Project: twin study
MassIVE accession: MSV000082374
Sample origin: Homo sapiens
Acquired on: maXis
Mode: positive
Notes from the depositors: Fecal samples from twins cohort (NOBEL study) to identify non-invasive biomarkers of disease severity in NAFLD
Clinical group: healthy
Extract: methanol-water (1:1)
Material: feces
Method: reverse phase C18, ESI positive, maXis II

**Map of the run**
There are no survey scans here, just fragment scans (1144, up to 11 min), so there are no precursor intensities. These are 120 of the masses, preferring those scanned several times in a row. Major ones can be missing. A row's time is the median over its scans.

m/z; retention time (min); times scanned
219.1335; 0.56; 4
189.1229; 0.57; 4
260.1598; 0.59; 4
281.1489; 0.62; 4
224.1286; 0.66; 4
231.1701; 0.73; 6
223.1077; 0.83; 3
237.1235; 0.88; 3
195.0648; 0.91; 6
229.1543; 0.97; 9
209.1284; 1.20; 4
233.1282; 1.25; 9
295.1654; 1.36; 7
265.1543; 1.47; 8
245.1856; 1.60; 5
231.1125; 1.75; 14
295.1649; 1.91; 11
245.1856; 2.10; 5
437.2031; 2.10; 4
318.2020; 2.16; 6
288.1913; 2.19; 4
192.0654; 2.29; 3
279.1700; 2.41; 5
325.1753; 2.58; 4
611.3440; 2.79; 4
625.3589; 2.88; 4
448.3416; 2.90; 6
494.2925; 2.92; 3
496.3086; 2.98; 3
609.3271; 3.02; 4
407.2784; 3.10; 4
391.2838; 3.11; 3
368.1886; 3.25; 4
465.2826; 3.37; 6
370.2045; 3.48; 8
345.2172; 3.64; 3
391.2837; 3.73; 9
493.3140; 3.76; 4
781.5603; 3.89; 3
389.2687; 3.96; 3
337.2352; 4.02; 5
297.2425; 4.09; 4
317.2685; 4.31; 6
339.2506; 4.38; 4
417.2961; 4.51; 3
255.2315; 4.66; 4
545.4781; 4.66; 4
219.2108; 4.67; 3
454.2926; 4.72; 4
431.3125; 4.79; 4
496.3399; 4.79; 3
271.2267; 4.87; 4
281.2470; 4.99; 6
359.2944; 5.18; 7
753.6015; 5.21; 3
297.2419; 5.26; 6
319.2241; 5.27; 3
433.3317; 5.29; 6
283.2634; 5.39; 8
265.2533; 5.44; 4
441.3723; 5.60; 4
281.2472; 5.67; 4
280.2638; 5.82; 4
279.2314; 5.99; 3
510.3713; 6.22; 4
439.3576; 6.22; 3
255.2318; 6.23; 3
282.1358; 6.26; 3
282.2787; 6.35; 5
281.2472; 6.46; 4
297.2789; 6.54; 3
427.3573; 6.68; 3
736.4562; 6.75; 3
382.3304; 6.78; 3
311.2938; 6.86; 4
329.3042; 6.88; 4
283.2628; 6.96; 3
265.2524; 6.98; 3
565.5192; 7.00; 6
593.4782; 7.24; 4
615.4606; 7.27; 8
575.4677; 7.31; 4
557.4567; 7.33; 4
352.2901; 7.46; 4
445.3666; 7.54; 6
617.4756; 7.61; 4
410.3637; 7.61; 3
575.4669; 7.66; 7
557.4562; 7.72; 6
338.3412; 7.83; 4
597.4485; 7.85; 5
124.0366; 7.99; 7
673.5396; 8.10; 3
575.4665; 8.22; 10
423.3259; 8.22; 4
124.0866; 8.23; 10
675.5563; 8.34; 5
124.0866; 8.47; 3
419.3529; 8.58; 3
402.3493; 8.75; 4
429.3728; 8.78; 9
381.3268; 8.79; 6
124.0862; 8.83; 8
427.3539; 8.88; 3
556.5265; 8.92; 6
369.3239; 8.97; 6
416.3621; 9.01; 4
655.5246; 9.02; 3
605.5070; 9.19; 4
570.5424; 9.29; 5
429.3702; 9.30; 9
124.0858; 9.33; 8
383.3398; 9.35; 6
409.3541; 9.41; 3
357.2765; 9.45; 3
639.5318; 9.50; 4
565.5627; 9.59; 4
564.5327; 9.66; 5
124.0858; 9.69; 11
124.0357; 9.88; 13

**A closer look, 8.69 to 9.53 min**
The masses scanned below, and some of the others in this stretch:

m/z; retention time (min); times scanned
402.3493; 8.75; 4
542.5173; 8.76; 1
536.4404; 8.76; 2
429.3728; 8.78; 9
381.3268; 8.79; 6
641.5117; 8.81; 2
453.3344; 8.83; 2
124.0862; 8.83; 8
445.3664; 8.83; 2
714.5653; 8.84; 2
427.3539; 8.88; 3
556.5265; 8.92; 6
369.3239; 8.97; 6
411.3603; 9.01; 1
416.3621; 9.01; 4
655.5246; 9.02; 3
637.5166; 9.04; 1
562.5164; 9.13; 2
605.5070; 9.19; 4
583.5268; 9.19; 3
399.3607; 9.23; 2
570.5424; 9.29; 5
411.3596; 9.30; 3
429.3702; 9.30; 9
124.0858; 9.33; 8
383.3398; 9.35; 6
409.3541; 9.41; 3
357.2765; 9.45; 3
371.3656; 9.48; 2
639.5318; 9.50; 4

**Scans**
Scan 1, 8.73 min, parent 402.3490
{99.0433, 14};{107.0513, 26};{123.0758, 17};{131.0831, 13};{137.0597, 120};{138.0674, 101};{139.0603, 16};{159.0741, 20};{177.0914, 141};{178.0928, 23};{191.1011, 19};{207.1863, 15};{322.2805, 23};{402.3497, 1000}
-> Formula candidates: C23H49NO2P+, score 0.13. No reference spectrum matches.

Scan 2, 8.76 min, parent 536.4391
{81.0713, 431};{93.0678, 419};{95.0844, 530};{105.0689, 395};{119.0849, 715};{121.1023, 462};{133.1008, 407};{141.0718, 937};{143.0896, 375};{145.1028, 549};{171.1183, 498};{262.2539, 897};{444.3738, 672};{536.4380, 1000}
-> Fragments with one fitting formula: 133.1008 C10H13+, 119.0849 C9H11+. Formula: undetermined. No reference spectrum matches.

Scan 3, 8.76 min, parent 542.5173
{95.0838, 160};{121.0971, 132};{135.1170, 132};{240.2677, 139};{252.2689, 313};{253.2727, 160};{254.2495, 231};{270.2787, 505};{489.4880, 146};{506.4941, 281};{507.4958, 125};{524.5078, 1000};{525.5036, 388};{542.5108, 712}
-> Losses from the precursor: H2O to 524.5078, 2 H2O to 506.4941. Fragments with one fitting formula: 135.1170 C10H15+. Formula: undetermined. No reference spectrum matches.

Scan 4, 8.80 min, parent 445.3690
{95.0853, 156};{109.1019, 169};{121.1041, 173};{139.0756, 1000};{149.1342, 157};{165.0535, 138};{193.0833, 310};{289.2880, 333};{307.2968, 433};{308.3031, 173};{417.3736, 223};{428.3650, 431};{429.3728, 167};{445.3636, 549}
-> Ion C29H49O3+, likely [M+H]+ of C29H48O3; structure open. Estimated probability 0.72.
Fragment ions:
- m/z 445.3636 C29H49O3+ (precursor)
- m/z 428.3650 C29H48O2+•
- m/z 417.3736 C28H49O2+ loss of CO
- m/z 289.2880 C21H37+ loss of C8H12O3
- m/z 165.0535 C9H9O3+
- m/z 139.0756 C8H11O2+
- m/z 109.1019 C8H13+
- m/z 95.0853 C7H11+

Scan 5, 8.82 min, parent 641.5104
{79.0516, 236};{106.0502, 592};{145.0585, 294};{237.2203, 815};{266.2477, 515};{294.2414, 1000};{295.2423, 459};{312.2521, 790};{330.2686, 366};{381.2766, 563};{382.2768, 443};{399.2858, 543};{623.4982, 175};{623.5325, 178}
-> [M+H]+ of C36H68N2O7; a weak lead is NAGlySer 15:0/16:0, CCCCCCCCCCCCCCC(=O)OC(CCCCCCCC)CCCCCCC(=O)NCC(=O)NC(CO)C(=O)O or something close to it. Estimated probability 0.51. Likely class: Carboxylic acids and derivatives. A better scan would help confirm this.
Fragment ions:
- m/z 623.4982 C36H67N2O6+ loss of H2O
- m/z 399.2858 C21H39N2O5+
- m/z 382.2768 C18H40NO7+
- m/z 312.2521 C18H34NO3+
- m/z 294.2414 C18H32NO2+
- m/z 266.2477 C17H32NO+
- m/z 237.2203 C16H29O+
- m/z 106.0502 C3H8NO3+

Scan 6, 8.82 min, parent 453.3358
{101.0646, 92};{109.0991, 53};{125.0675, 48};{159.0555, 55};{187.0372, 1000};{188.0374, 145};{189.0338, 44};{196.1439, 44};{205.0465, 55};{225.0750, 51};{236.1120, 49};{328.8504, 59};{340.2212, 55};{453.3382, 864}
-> Tentative composition C30H45O3+.

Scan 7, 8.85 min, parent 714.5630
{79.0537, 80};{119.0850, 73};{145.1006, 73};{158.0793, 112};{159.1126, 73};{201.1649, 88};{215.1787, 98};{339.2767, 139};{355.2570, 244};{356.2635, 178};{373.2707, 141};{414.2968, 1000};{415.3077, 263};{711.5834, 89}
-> Tentative composition C44H76NO6+. Estimated probability 0.53.
Fragment ions:
- m/z 415.3077 C26H41NO3+•
- m/z 373.2707 C24H37O3+
- m/z 215.1787 C16H23+
- m/z 145.1006 C11H13+
- m/z 119.0850 C9H11+
- m/z 79.0537 C6H7+

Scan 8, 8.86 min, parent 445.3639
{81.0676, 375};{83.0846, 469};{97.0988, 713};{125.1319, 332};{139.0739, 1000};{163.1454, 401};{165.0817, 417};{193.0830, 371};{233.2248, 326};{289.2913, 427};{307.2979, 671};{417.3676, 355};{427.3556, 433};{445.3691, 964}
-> Tentative composition C29H49O3+. A better scan would help confirm this.

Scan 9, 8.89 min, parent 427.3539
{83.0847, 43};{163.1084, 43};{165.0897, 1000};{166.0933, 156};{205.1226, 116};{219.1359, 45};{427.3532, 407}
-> Comes out with scan 4, and together they fit one molecule, C29H48O3, as [M+H]+ there and [M+H-H2O]+ here. The ion is then C29H47O2+.
Fragment ions:
- m/z 427.3532 C29H47O2+ (precursor)
- m/z 205.1226 C13H17O2+
- m/z 165.0897 C10H13O2+
- m/z 83.0847 C6H11+

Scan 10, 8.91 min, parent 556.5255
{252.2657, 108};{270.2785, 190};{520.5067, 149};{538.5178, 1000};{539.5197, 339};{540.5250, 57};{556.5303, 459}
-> Ion C34H70NO4+, likely [M+H]+ of C34H69NO4; structure open. A better scan would help confirm this. Estimated probability 0.89.
Fragment ions:
- m/z 556.5303 C34H70NO4+ (precursor)
- m/z 538.5178 C34H68NO3+ loss of H2O
- m/z 520.5067 C34H66NO2+ loss of 2 H2O
- m/z 270.2785 C17H36NO+

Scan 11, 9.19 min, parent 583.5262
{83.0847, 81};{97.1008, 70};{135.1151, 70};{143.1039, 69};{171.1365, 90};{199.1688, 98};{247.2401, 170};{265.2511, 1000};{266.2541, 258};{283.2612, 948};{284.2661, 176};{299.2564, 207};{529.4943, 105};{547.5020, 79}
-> Ion formula C36H71O5+; adduct and structure open. Estimated probability 0.99. Likely class: Fatty Acyls.
Fragment ions:
- m/z 529.4943 C36H65O2+ loss of 3 H2O
- m/z 299.2564 C18H35O3+
- m/z 283.2612 C18H35O2+
- m/z 265.2511 C18H33O+
- m/z 247.2401 C18H31+
- m/z 199.1688 C12H23O2+
- m/z 171.1365 C10H19O2+
- m/z 97.1008 C7H13+
- m/z 83.0847 C6H11+

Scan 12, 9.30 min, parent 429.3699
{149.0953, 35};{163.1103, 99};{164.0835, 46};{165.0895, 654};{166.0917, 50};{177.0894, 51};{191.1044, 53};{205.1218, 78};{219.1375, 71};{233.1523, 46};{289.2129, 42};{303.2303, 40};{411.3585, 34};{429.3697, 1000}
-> Ion formula C29H49O2+; adduct and structure open.

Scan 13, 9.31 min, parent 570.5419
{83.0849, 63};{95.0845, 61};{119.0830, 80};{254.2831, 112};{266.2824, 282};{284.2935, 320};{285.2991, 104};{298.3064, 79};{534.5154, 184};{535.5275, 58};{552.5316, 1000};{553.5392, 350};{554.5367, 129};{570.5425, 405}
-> A weak lead: Cer 35:0;O3, C35H71NO4, [M+H]+. Estimated probability 0.51.
Fragment ions:
- m/z 570.5425 C35H72NO4+ (precursor)
- m/z 552.5316 C35H70NO3+ loss of H2O
- m/z 284.2935 C18H38NO+
- m/z 266.2824 C18H36N+
- m/z 254.2831 C17H36N+
- m/z 95.0845 C7H11+
- m/z 83.0849 C6H11+

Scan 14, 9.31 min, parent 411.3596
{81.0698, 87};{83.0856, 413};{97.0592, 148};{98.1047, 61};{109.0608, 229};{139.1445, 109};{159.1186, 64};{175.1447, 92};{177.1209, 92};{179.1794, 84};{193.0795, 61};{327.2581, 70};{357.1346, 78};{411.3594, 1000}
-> Tentative composition C29H47O+. A better scan would help confirm this.

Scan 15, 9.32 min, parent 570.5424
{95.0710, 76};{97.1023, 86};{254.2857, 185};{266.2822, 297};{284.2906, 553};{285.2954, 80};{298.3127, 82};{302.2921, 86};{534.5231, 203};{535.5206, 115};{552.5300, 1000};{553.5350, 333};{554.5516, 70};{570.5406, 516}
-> Ion formula C35H72NO4+; adduct and structure open. A better scan would help confirm this.

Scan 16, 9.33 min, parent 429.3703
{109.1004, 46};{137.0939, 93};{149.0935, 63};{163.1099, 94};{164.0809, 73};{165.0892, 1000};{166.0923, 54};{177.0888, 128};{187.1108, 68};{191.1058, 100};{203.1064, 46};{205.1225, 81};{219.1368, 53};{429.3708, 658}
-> Ion formula C29H49O2+; adduct and structure open. A better scan would help confirm this. Some main peaks are unassigned, so the spectrum may be mixed.

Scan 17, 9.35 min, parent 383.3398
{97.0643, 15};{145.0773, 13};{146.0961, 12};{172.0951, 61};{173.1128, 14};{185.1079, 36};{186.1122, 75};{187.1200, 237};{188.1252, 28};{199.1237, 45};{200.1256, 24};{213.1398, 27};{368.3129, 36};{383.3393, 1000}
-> Tentative composition C26H43N2+. A better scan would help confirm this.

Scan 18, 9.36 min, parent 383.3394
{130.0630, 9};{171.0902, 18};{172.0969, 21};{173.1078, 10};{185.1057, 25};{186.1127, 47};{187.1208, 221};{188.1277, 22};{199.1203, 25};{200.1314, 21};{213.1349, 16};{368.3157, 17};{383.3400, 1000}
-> Tentative composition C26H43N2+. A better scan would help confirm this.

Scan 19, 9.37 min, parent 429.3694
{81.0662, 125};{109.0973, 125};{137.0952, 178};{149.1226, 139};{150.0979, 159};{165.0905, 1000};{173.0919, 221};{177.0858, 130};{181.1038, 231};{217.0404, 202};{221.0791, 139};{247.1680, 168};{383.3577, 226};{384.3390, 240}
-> Tentative composition C29H49O2+. A better scan would help confirm this.

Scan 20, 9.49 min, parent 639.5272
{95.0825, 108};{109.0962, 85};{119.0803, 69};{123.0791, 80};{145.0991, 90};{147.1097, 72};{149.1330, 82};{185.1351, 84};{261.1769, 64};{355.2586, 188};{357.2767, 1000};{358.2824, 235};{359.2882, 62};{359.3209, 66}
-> Fragments with one fitting formula: 149.1330 C11H17+, 119.0803 C4H11N2O2+. Formula: undetermined. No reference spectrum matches.

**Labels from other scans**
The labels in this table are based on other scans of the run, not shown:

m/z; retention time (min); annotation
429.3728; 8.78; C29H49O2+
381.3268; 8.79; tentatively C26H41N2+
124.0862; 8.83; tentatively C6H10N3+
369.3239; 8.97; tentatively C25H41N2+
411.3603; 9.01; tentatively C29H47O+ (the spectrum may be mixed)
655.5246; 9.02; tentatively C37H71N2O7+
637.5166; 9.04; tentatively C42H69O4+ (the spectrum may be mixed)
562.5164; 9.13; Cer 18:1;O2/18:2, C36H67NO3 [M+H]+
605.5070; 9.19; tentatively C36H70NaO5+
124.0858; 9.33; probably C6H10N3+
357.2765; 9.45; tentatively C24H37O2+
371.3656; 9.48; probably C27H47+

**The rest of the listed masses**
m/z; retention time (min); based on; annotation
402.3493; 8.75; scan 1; unlabelled
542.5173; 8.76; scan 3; unlabelled
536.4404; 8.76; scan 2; unlabelled
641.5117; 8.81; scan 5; tentatively NAGlySer 15:0/16:0 or an isomer, C36H68N2O7 [M+H]+
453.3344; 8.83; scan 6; tentatively C30H45O3+
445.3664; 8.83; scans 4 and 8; probably C29H48O3 [M+H]+
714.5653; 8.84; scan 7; tentatively C44H76NO6+
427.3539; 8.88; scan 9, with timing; probably [M+H-H2O]+ of the molecule that gives 445.3664 (C29H48O3)
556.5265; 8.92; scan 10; probably C34H69NO4 [M+H]+
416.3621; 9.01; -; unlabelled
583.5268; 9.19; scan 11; C36H71O5+
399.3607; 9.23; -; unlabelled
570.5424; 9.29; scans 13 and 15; tentatively Cer 35:0;O3, C35H71NO4 [M+H]+
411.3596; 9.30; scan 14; tentatively C29H47O+
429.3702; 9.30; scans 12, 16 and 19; probably C29H49O2+
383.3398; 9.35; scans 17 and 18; tentatively C26H43N2+
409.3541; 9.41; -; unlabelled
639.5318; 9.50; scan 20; unlabelled

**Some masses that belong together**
- At 8.83 min, 2 masses probably come from one molecule, C29H48O3: 445.3664 [M+H]+ and 427.3539 [M+H-H2O]+.